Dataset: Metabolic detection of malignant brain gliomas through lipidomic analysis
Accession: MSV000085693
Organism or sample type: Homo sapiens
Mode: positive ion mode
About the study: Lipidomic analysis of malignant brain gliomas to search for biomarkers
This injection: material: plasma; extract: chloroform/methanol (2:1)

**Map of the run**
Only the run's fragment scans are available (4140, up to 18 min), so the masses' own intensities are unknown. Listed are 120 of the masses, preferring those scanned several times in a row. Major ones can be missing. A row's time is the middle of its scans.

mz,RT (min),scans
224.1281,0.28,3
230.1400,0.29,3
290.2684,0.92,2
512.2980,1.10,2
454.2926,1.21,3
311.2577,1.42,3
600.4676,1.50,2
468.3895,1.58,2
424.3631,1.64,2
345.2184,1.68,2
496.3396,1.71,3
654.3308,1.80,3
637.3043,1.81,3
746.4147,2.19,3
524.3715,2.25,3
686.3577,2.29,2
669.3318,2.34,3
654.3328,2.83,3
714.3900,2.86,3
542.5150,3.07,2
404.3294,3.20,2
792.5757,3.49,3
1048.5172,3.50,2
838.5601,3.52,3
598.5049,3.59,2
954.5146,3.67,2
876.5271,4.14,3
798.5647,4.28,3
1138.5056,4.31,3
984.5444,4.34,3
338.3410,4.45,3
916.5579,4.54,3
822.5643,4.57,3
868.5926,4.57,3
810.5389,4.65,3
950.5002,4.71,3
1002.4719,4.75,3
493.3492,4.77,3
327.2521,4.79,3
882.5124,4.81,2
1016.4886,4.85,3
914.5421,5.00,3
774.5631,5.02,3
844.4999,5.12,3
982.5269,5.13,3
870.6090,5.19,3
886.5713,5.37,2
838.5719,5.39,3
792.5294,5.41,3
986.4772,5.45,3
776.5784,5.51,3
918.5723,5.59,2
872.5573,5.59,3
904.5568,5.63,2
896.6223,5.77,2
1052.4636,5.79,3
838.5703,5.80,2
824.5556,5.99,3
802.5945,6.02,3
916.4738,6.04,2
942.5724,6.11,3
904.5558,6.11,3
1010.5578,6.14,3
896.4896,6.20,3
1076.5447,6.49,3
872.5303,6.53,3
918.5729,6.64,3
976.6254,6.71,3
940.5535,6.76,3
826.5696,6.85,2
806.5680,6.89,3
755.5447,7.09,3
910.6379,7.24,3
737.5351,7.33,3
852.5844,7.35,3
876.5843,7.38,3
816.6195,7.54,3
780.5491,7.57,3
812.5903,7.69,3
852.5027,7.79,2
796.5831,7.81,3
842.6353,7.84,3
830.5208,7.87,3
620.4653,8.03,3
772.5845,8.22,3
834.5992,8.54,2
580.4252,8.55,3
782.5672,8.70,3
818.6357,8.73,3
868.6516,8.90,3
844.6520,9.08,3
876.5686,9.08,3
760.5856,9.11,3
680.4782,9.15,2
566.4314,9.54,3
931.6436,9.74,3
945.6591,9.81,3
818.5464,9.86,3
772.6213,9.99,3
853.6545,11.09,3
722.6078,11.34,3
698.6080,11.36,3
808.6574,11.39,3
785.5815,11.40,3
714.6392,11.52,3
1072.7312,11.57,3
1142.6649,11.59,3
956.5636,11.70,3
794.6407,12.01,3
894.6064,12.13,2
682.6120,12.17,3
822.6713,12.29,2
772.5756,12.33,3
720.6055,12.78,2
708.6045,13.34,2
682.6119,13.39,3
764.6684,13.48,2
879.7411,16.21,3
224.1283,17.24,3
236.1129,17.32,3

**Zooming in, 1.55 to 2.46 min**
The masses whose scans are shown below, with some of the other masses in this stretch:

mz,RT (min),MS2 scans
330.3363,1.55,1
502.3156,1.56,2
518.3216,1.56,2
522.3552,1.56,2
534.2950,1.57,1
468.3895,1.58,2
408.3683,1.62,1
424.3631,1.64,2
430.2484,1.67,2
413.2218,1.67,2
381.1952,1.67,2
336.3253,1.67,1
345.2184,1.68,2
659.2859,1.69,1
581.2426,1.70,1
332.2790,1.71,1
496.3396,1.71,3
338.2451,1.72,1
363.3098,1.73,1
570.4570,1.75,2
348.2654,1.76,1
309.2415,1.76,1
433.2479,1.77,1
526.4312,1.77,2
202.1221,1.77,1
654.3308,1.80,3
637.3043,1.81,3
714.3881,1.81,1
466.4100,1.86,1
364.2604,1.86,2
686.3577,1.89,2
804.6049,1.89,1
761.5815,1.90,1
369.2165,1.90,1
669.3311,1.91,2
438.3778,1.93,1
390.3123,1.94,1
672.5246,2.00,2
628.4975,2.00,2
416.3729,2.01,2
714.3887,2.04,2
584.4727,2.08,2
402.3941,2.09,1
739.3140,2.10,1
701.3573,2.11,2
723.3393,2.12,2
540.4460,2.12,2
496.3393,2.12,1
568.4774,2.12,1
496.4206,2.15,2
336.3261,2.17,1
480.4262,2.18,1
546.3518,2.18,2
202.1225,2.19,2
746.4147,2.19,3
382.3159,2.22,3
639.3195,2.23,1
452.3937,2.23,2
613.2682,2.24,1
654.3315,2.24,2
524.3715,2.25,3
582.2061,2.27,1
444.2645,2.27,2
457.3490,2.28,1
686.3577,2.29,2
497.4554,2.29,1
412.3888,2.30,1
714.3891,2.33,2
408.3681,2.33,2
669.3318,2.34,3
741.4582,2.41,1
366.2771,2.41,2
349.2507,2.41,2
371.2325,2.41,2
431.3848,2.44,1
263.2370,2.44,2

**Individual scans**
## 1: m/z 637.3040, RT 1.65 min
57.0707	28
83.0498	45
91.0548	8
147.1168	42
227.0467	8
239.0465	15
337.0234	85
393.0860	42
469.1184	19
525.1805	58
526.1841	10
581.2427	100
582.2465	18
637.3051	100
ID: Tentative composition C33H51O8P2+. (p = 0.66).
Fragment ions: m/z 57.0707 C4H9+; m/z 83.0498 C5H7O+; m/z 91.0548 C7H7+; m/z 147.1168 C11H15+; m/z 227.0467 C10H12O4P+; m/z 393.0860 C15H23O8P2+; m/z 469.1184 C21H27O8P2+; m/z 525.1805 C25H35O8P2+; m/z 581.2427 C29H43O8P2+ (C4H8 lost); m/z 637.3051 C33H51O8P2+ (precursor)

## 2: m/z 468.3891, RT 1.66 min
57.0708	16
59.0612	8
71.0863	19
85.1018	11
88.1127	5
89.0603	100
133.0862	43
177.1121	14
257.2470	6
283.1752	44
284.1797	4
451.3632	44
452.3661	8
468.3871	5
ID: Tentatively Hexaethylene glycol monododecyl ether, CCCCCCCCCCCCOCCOCCOCCOCCOCCOCCO or a related isomer (C24H50O7, [M+NH4]+). (p = 0.65). Class: Organooxygen compounds.
Fragment ions: m/z 57.0708 C4H9+; m/z 71.0863 C5H11+; m/z 85.1018 C6H13+; m/z 257.2470 C16H33O2+; m/z 283.1752 C12H27O7+; m/z 451.3632 C24H51O7+ (NH3 lost); m/z 468.3871 C24H54NO7+ (precursor)

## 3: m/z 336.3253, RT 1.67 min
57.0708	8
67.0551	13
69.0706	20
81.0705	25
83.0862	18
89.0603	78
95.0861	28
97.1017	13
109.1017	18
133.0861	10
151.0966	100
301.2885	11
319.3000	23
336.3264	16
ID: Tentative composition C22H42NO+. This scan alone may not settle the call.

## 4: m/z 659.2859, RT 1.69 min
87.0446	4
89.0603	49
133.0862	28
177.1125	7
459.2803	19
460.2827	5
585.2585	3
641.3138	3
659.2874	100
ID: Tentatively CC(C)(C)c1ccc(OP2(=O)OCC3(CO2)COP(=O)(Oc2ccc(C(C)(C)C)cc2C(C)(C)C)OC3)c(C(C)(C)C)c1 (C33H50O8P2, [M+Na]+). This ion alone may not settle the call. (p = 0.60).
Fragment ions: m/z 87.0446 C4H7O2+; m/z 659.2874 C33H50NaO8P2+ (precursor)

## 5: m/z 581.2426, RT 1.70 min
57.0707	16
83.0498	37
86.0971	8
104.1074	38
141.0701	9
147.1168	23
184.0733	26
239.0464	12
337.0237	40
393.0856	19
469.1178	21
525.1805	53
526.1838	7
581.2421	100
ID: Neutral losses: C4H8 to 525.1805. Small ions: 147.1168 C11H15+, 141.0701 C11H9+, 104.1074 C5H14NO+, 86.0971 C5H12N+, 57.0707 C4H9+.

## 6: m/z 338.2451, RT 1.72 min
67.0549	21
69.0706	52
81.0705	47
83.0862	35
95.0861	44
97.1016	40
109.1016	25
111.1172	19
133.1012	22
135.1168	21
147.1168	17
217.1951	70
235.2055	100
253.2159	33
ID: Ranked ion formulas (unconfirmed): C23H32NO+ 0.18; C18H32N3O3+ 0.14. Small ions: 147.1168 C11H15+, 135.1168 C10H15+, 133.1012 C10H13+, 111.1172 C8H15+, 109.1016 C8H13+, 97.1016 C7H13+, 95.0861 C7H11+, 83.0862 C6H11+, 81.0705 C6H9+, 69.0706 C5H9+, 67.0549 C5H7+.

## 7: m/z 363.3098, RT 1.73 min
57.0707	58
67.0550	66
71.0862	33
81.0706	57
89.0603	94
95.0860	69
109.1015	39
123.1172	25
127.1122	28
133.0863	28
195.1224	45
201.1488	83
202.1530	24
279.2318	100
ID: Tentatively 3,6,9,12-Tetraoxatetracosan-1-ol, CCCCCCCCCCCCOCCOCCOCCOCCO or a related isomer (C20H42O5, [M+H]+). (p = 0.51).
Fragment ions: m/z 57.0707 C4H9+; m/z 67.0550 C5H7+; m/z 71.0862 C5H11+; m/z 81.0706 C6H9+; m/z 95.0860 C7H11+; m/z 109.1015 C8H13+; m/z 123.1172 C9H15+; m/z 127.1122 C8H15O+; m/z 195.1224 C8H19O5+; m/z 279.2318 C18H31O2+
Candidates for C20H42O5 [M+H]+, with the chance of each: 3,6,9,12-Tetraoxatetracosan-1-ol, CCCCCCCCCCCCOCCOCCOCCOCCO, p=28%; none of these, p=72%

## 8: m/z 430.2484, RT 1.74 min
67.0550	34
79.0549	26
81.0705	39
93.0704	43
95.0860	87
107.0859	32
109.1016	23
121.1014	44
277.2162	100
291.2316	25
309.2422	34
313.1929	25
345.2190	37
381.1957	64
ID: Ranked ion formulas (unconfirmed): C27H32N3O2+ 0.27. Small ions: 121.1014 C9H13+, 109.1016 C8H13+, 107.0859 C8H11+, 95.0860 C7H11+, 93.0704 C7H9+, 81.0705 C6H9+, 79.0549 C6H7+, 67.0550 C5H7+.

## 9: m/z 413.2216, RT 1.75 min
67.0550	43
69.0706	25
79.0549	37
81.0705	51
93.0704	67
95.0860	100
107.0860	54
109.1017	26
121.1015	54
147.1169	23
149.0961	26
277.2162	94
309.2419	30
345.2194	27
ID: Small ions: 147.1169 C11H15+, 121.1015 C9H13+, 109.1017 C8H13+, 107.0860 C8H11+, 95.0860 C7H11+, 93.0704 C7H9+, 81.0705 C6H9+, 79.0549 C6H7+, 69.0706 C5H9+, 67.0550 C5H7+.

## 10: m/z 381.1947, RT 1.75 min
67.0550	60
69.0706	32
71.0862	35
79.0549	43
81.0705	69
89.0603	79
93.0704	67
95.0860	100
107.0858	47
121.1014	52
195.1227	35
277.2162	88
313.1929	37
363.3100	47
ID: Small ions: 121.1014 C9H13+, 107.0858 C8H11+, 95.0860 C7H11+, 93.0704 C7H9+, 89.0603 C4H9O2+, 81.0705 C6H9+, 79.0549 C6H7+, 71.0862 C5H11+, 69.0706 C5H9+, 67.0550 C5H7+.

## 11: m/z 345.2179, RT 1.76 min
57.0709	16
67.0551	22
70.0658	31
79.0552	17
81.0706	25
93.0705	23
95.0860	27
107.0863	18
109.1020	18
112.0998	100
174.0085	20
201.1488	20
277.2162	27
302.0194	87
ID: Small ions: 109.1020 C8H13+, 107.0863 C8H11+, 95.0860 C7H11+, 93.0705 C7H9+, 81.0706 C6H9+, 79.0552 C6H7+, 70.0658 C4H8N+, 67.0551 C5H7+, 57.0709 C4H9+.

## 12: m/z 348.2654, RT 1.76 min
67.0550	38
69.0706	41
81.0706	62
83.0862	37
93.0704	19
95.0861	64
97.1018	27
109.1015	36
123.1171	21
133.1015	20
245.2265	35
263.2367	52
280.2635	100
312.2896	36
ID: Ranked ion formulas (unconfirmed): C20H34N3O2+ 0.18. Neutral losses: HCl to 312.2896. Small ions: 133.1015 C10H13+, 123.1171 C9H15+, 109.1015 C8H13+, 97.1018 C7H13+, 95.0861 C7H11+, 93.0704 C7H9+, 83.0862 C6H11+, 81.0706 C6H9+, 69.0706 C5H9+, 67.0550 C5H7+.

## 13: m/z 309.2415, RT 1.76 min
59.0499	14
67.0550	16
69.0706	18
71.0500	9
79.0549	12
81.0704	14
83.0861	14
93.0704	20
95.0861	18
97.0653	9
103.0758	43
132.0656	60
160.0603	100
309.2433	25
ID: Tentative composition C19H33O3+. This scan alone may not settle the call. (p = 0.84).
Fragment ions: m/z 59.0499 C3H7O+; m/z 67.0550 C5H7+; m/z 69.0706 C5H9+; m/z 71.0500 C4H7O+; m/z 79.0549 C6H7+; m/z 81.0704 C6H9+; m/z 83.0861 C6H11+; m/z 93.0704 C7H9+; m/z 95.0861 C7H11+; m/z 97.0653 C6H9O+; m/z 103.0758 C5H11O2+; m/z 309.2433 C19H33O3+ (precursor)

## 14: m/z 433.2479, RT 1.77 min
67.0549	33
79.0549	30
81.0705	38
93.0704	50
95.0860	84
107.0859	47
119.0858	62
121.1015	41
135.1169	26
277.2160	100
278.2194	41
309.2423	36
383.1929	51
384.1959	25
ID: Small ions: 135.1169 C10H15+, 121.1015 C9H13+, 119.0858 C9H11+, 107.0859 C8H11+, 95.0860 C7H11+, 93.0704 C7H9+, 81.0705 C6H9+, 79.0549 C6H7+, 67.0549 C5H7+.

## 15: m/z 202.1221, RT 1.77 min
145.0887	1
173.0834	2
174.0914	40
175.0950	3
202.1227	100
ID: Tentatively 6-ethoxy-2,4-dimethylquinoline, CCOc1ccc2nc(C)cc(C)c2c1 (C13H15NO, [M+H]+). (p = 0.67).
Fragment ions: m/z 174.0914 C11H12NO+ (C2H4 lost); m/z 202.1227 C13H16NO+ (precursor)
Candidates for C13H15NO [M+H]+, with the chance of each: 6-ethoxy-2,4-dimethylquinoline, CCOc1ccc2nc(C)cc(C)c2c1, p=67%; none of these, p=33%

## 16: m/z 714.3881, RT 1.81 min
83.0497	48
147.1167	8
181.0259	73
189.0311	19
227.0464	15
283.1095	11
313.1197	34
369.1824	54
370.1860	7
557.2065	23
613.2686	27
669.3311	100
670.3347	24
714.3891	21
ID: Neutral losses: C2H7N to 669.3311.

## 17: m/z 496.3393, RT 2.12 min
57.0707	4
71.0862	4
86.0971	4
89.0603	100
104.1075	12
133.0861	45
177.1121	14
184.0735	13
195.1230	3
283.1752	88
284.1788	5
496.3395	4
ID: The ion is C24H51NO7P+. (p = 0.98).
Fragment ions: m/z 71.0862 C5H11+; m/z 104.1075 C5H14NO+; m/z 496.3395 C24H51NO7P+ (precursor)

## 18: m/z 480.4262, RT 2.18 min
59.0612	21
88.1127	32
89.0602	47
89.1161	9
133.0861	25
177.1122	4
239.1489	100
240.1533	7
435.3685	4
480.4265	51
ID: Tentative composition C26H58NO6+. (p = 0.80).
Fragment ions: m/z 239.1489 C10H23O6+; m/z 480.4265 C26H58NO6+ (precursor)

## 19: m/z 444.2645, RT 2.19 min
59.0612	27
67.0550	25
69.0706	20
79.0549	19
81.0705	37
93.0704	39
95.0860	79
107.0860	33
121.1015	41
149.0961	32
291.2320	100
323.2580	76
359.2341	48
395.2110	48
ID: Small ions: 121.1015 C9H13+, 107.0860 C8H11+, 95.0860 C7H11+, 93.0704 C7H9+, 81.0705 C6H9+, 79.0549 C6H7+, 69.0706 C5H9+, 67.0550 C5H7+, 59.0612 C2H7N2+.

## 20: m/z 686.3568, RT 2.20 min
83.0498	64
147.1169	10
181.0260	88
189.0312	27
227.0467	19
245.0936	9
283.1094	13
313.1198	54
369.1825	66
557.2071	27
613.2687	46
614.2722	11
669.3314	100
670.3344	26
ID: Ion C34H58NO9P2+, likely [M+NH4]+ of C34H54O9P2; structure open. (p = 0.79).
Fragment ions: m/z 83.0498 C5H7O+; m/z 147.1169 C11H15+; m/z 181.0260 C5H10O5P+; m/z 189.0312 C7H10O4P+; m/z 227.0467 C10H12O4P+; m/z 245.0936 C11H18O4P+; m/z 283.1094 C14H20O4P+; m/z 313.1198 C15H22O5P+; m/z 369.1825 C19H30O5P+; m/z 557.2071 C26H39O9P2+; m/z 613.2687 C30H47O9P2+ (C4H11N lost); m/z 669.3314 C34H55O9P2+ (NH3 lost)

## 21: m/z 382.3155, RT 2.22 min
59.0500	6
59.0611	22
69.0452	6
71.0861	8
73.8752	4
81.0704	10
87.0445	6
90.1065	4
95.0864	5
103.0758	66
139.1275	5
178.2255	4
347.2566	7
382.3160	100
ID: Small ions: 95.0864 C7H11+, 87.0445 C4H7O2+, 81.0704 C6H9+, 71.0861 C5H11+, 69.0452 C3H5N2+, 59.0611 C2H7N2+, 59.0500 C3H7O+.

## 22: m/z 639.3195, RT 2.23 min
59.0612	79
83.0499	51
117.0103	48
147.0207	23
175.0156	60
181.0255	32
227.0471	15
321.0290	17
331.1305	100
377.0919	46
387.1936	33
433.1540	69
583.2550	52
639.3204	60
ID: Small ions: 59.0612 C2H7N2+.

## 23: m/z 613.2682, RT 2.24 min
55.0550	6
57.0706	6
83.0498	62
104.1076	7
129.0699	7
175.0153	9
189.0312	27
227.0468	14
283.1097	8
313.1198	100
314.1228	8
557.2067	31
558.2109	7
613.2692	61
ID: Neutral losses: C4H8 to 557.2067. Small ions: 129.0699 C10H9+, 104.1076 C5H14NO+, 57.0706 C4H9+, 55.0550 C4H7+.

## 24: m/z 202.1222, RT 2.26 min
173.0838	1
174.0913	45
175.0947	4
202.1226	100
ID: Tentatively 6-ethoxy-2,4-dimethylquinoline, CCOc1ccc2nc(C)cc(C)c2c1 (C13H15NO, [M+H]+). (p = 0.66).
Fragment ions: m/z 174.0913 C11H12NO+ (C2H4 lost); m/z 202.1226 C13H16NO+ (precursor)
Candidates for C13H15NO [M+H]+, with the chance of each: 6-ethoxy-2,4-dimethylquinoline, CCOc1ccc2nc(C)cc(C)c2c1, p=66%; none of these, p=34%

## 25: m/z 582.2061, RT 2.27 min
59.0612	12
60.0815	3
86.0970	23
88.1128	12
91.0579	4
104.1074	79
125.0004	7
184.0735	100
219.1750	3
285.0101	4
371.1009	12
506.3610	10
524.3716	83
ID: Small ions: 104.1074 C5H14NO+, 88.1128 C5H14N+, 86.0970 C5H12N+, 59.0612 C2H7N2+.

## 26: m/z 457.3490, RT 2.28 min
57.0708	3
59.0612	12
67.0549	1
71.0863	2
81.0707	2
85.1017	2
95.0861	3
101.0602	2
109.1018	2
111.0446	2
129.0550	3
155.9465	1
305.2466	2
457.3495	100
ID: Ranked ion formulas (unconfirmed): C22H45N6O4+ 0.09. Small ions: 109.1018 C8H13+, 95.0861 C7H11+, 85.1017 C6H13+, 81.0707 C6H9+, 71.0863 C5H11+, 67.0549 C5H7+, 59.0612 C2H7N2+, 57.0708 C4H9+.

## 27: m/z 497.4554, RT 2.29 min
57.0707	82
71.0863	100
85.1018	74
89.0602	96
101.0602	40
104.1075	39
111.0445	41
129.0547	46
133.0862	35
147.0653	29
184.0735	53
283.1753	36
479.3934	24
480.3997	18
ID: Small ions: 104.1075 C5H14NO+, 89.0602 C4H9O2+, 85.1018 C6H13+, 71.0863 C5H11+, 57.0707 C4H9+.

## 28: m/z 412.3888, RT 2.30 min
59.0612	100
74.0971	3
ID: Ranked ion formulas (unconfirmed): C24H50N3O2+ 0.57. If right, neutral C24H49N3O2, [M+H]+. Small ions: 59.0612 C2H7N2+.

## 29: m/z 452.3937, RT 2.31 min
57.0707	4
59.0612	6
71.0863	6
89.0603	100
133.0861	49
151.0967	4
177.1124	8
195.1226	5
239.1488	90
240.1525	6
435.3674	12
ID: [M+NH4]+ of C24H50O6; probably CCCCCCCCCCCCCCOCCOCCOCCOCCOCCO or a near isomer. (p = 0.75). Class: Organooxygen compounds.
Fragment ions: m/z 57.0707 C4H9+; m/z 71.0863 C5H11+; m/z 151.0967 C6H15O4+; m/z 195.1226 C8H19O5+; m/z 239.1488 C10H23O6+; m/z 435.3674 C24H51O6+ (NH3 lost)

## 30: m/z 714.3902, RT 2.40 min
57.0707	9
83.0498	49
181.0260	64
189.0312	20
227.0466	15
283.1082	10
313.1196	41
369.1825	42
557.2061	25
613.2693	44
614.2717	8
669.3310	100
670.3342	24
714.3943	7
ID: Small ions: 57.0707 C4H9+.

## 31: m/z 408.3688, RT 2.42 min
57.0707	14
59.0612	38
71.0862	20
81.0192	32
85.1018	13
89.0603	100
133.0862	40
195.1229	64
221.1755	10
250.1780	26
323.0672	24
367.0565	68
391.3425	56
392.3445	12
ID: Tentative composition C22H50NO5+. (p = 0.68).
Fragment ions: m/z 57.0707 C4H9+; m/z 71.0862 C5H11+; m/z 85.1018 C6H13+; m/z 195.1229 C8H19O5+; m/z 221.1755 C11H25O4+; m/z 391.3425 C22H47O5+ (NH3 lost)
Candidates for C22H46O5 [M+NH4]+, with the chance of each: 2-[2-[2-(2-tetradecoxyethoxy)ethoxy]ethoxy]ethanol, CCCCCCCCCCCCCCOCCOCCOCCOCCO, p=39%; none of these, p=61%

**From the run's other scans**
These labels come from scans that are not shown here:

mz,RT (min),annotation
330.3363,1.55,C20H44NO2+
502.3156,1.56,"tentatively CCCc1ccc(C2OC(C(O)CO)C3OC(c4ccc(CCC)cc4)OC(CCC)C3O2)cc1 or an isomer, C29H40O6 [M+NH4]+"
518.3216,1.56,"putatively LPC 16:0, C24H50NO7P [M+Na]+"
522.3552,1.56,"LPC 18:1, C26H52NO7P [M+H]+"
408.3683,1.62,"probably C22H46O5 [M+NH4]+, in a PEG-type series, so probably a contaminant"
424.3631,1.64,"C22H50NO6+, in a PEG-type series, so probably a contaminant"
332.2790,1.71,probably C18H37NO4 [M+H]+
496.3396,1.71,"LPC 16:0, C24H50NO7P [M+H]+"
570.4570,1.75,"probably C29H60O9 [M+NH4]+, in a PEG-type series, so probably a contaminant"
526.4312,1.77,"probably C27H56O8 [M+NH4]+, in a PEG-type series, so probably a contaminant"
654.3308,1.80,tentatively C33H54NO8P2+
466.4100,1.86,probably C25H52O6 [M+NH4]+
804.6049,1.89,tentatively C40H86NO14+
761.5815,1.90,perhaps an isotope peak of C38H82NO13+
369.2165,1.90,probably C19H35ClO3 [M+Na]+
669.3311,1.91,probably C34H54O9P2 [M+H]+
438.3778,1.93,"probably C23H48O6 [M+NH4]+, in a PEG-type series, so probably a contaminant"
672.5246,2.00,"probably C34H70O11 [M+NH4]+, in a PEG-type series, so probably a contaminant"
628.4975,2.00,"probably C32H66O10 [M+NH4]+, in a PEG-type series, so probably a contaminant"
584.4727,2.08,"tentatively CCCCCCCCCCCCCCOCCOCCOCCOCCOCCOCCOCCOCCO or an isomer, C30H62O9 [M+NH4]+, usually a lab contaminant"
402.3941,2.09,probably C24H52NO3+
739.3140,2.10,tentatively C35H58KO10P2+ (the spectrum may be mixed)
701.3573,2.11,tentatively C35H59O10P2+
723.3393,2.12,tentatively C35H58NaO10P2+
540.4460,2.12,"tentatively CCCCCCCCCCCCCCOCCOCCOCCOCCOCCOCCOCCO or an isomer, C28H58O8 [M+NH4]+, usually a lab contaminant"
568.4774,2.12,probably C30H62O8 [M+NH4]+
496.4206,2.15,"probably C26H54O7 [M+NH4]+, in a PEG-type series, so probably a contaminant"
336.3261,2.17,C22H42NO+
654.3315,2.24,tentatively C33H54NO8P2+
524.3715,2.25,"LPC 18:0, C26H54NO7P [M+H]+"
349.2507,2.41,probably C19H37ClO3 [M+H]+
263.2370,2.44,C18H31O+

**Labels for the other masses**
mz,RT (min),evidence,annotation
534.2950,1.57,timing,probably [M+K]+ of the molecule that gives 518.3216 (putatively LPC 16:0)
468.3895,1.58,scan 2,"tentatively Hexaethylene glycol monododecyl ether or an isomer, C24H50O7 [M+NH4]+, usually a lab contaminant"
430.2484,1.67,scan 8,no label
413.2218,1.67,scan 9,no label
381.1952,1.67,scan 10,no label
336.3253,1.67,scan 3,tentatively C22H42NO+
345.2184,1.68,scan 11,no label
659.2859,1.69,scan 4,"tentatively CC(C)(C)c1ccc(OP2(=O)OCC3(CO2)COP(=O)(Oc2ccc(C(C)(C)C)cc2C(C)(C)C)OC3)c(C(C)(C)C)c1, C33H50O8P2 [M+Na]+, usually a lab contaminant"
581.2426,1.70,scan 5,no label
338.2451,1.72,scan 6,no label
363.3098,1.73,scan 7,"tentatively 3,6,9,12-Tetraoxatetracosan-1-ol or an isomer, C20H42O5 [M+H]+, usually a lab contaminant"
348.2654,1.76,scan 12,no label
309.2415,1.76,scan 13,tentatively C19H33O3+
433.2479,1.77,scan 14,no label
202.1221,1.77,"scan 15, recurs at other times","tentatively 6-ethoxy-2,4-dimethylquinoline, C13H15NO [M+H]+ (perhaps background, or a peak's tail)"
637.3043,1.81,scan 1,tentatively C33H51O8P2+
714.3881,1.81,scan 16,no label
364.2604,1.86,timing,probably [M+NH4]+ of the molecule that gives 369.2165 (C19H35ClO3)
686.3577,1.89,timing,probably [M+NH4]+ of the molecule that gives 669.3311 (C34H54O9P2)
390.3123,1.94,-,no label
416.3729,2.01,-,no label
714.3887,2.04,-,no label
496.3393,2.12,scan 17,C24H51NO7P+
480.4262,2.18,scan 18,tentatively C26H58NO6+
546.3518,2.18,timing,probably [M+Na]+ of the molecule that gives 524.3715 (LPC 18:0)
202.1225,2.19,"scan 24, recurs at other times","tentatively 6-ethoxy-2,4-dimethylquinoline, C13H15NO [M+H]+ (perhaps background, or a peak's tail)"
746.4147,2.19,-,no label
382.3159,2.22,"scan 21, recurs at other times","no label (perhaps background, or a peak's tail)"
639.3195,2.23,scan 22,no label
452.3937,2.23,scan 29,"likely CCCCCCCCCCCCCCOCCOCCOCCOCCOCCO or an isomer, C24H50O6 [M+NH4]+, usually a lab contaminant"
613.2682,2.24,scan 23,no label
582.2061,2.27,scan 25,no label
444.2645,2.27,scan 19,no label
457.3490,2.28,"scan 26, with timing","probably [M+Na]+ of the molecule that gives 452.3937 (likely CCCCCCCCCCCCCCOCCOCCOCCOCCOCCO or an isomer), usually a lab contaminant"
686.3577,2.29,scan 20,probably C34H54O9P2 [M+NH4]+
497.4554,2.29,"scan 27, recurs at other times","no label (perhaps background, or a peak's tail)"
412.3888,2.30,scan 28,no label
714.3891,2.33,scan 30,no label
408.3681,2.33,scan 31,"tentatively C22H50NO5+, in a PEG-type series, so probably a contaminant"
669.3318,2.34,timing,probably [M+H]+ of the molecule that gives 686.3577 (C34H54O9P2)
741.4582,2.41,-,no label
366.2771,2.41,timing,probably [M+NH4]+ of the molecule that gives 349.2507 (C19H37ClO3)
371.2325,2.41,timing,probably [M+Na]+ of the molecule that gives 349.2507 (C19H37ClO3)
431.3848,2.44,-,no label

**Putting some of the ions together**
- At 1.56 min, 2 masses probably come from one molecule, putatively LPC 16:0 (C24H50NO7P): 518.3216 [M+Na]+ and 534.2950 [M+K]+.
- At 1.90 min, 2 masses probably come from one molecule, C19H35ClO3: 369.2165 [M+Na]+ and 364.2604 [M+NH4]+.
- At 1.91 min, 2 masses probably come from one molecule, C34H54O9P2: 669.3311 [M+H]+ and 686.3577 [M+NH4]+.
- At 2.23 min, 2 masses probably come from one molecule, likely CCCCCCCCCCCCCCOCCOCCOCCOCCOCCO or an isomer (C24H50O6), usually a lab contaminant: 452.3937 [M+NH4]+ and 457.3490 [M+Na]+.
- At 2.25 min, 2 masses probably come from one molecule, LPC 18:0 (C26H54NO7P): 524.3715 [M+H]+ and 546.3518 [M+Na]+.
- At 2.29 min, 2 masses probably come from one molecule, C34H54O9P2: 686.3577 [M+NH4]+ and 669.3318 [M+H]+.
- At 2.41 min, 3 masses probably come from one molecule, C19H37ClO3: 349.2507 [M+H]+, 371.2325 [M+Na]+ and 366.2771 [M+NH4]+.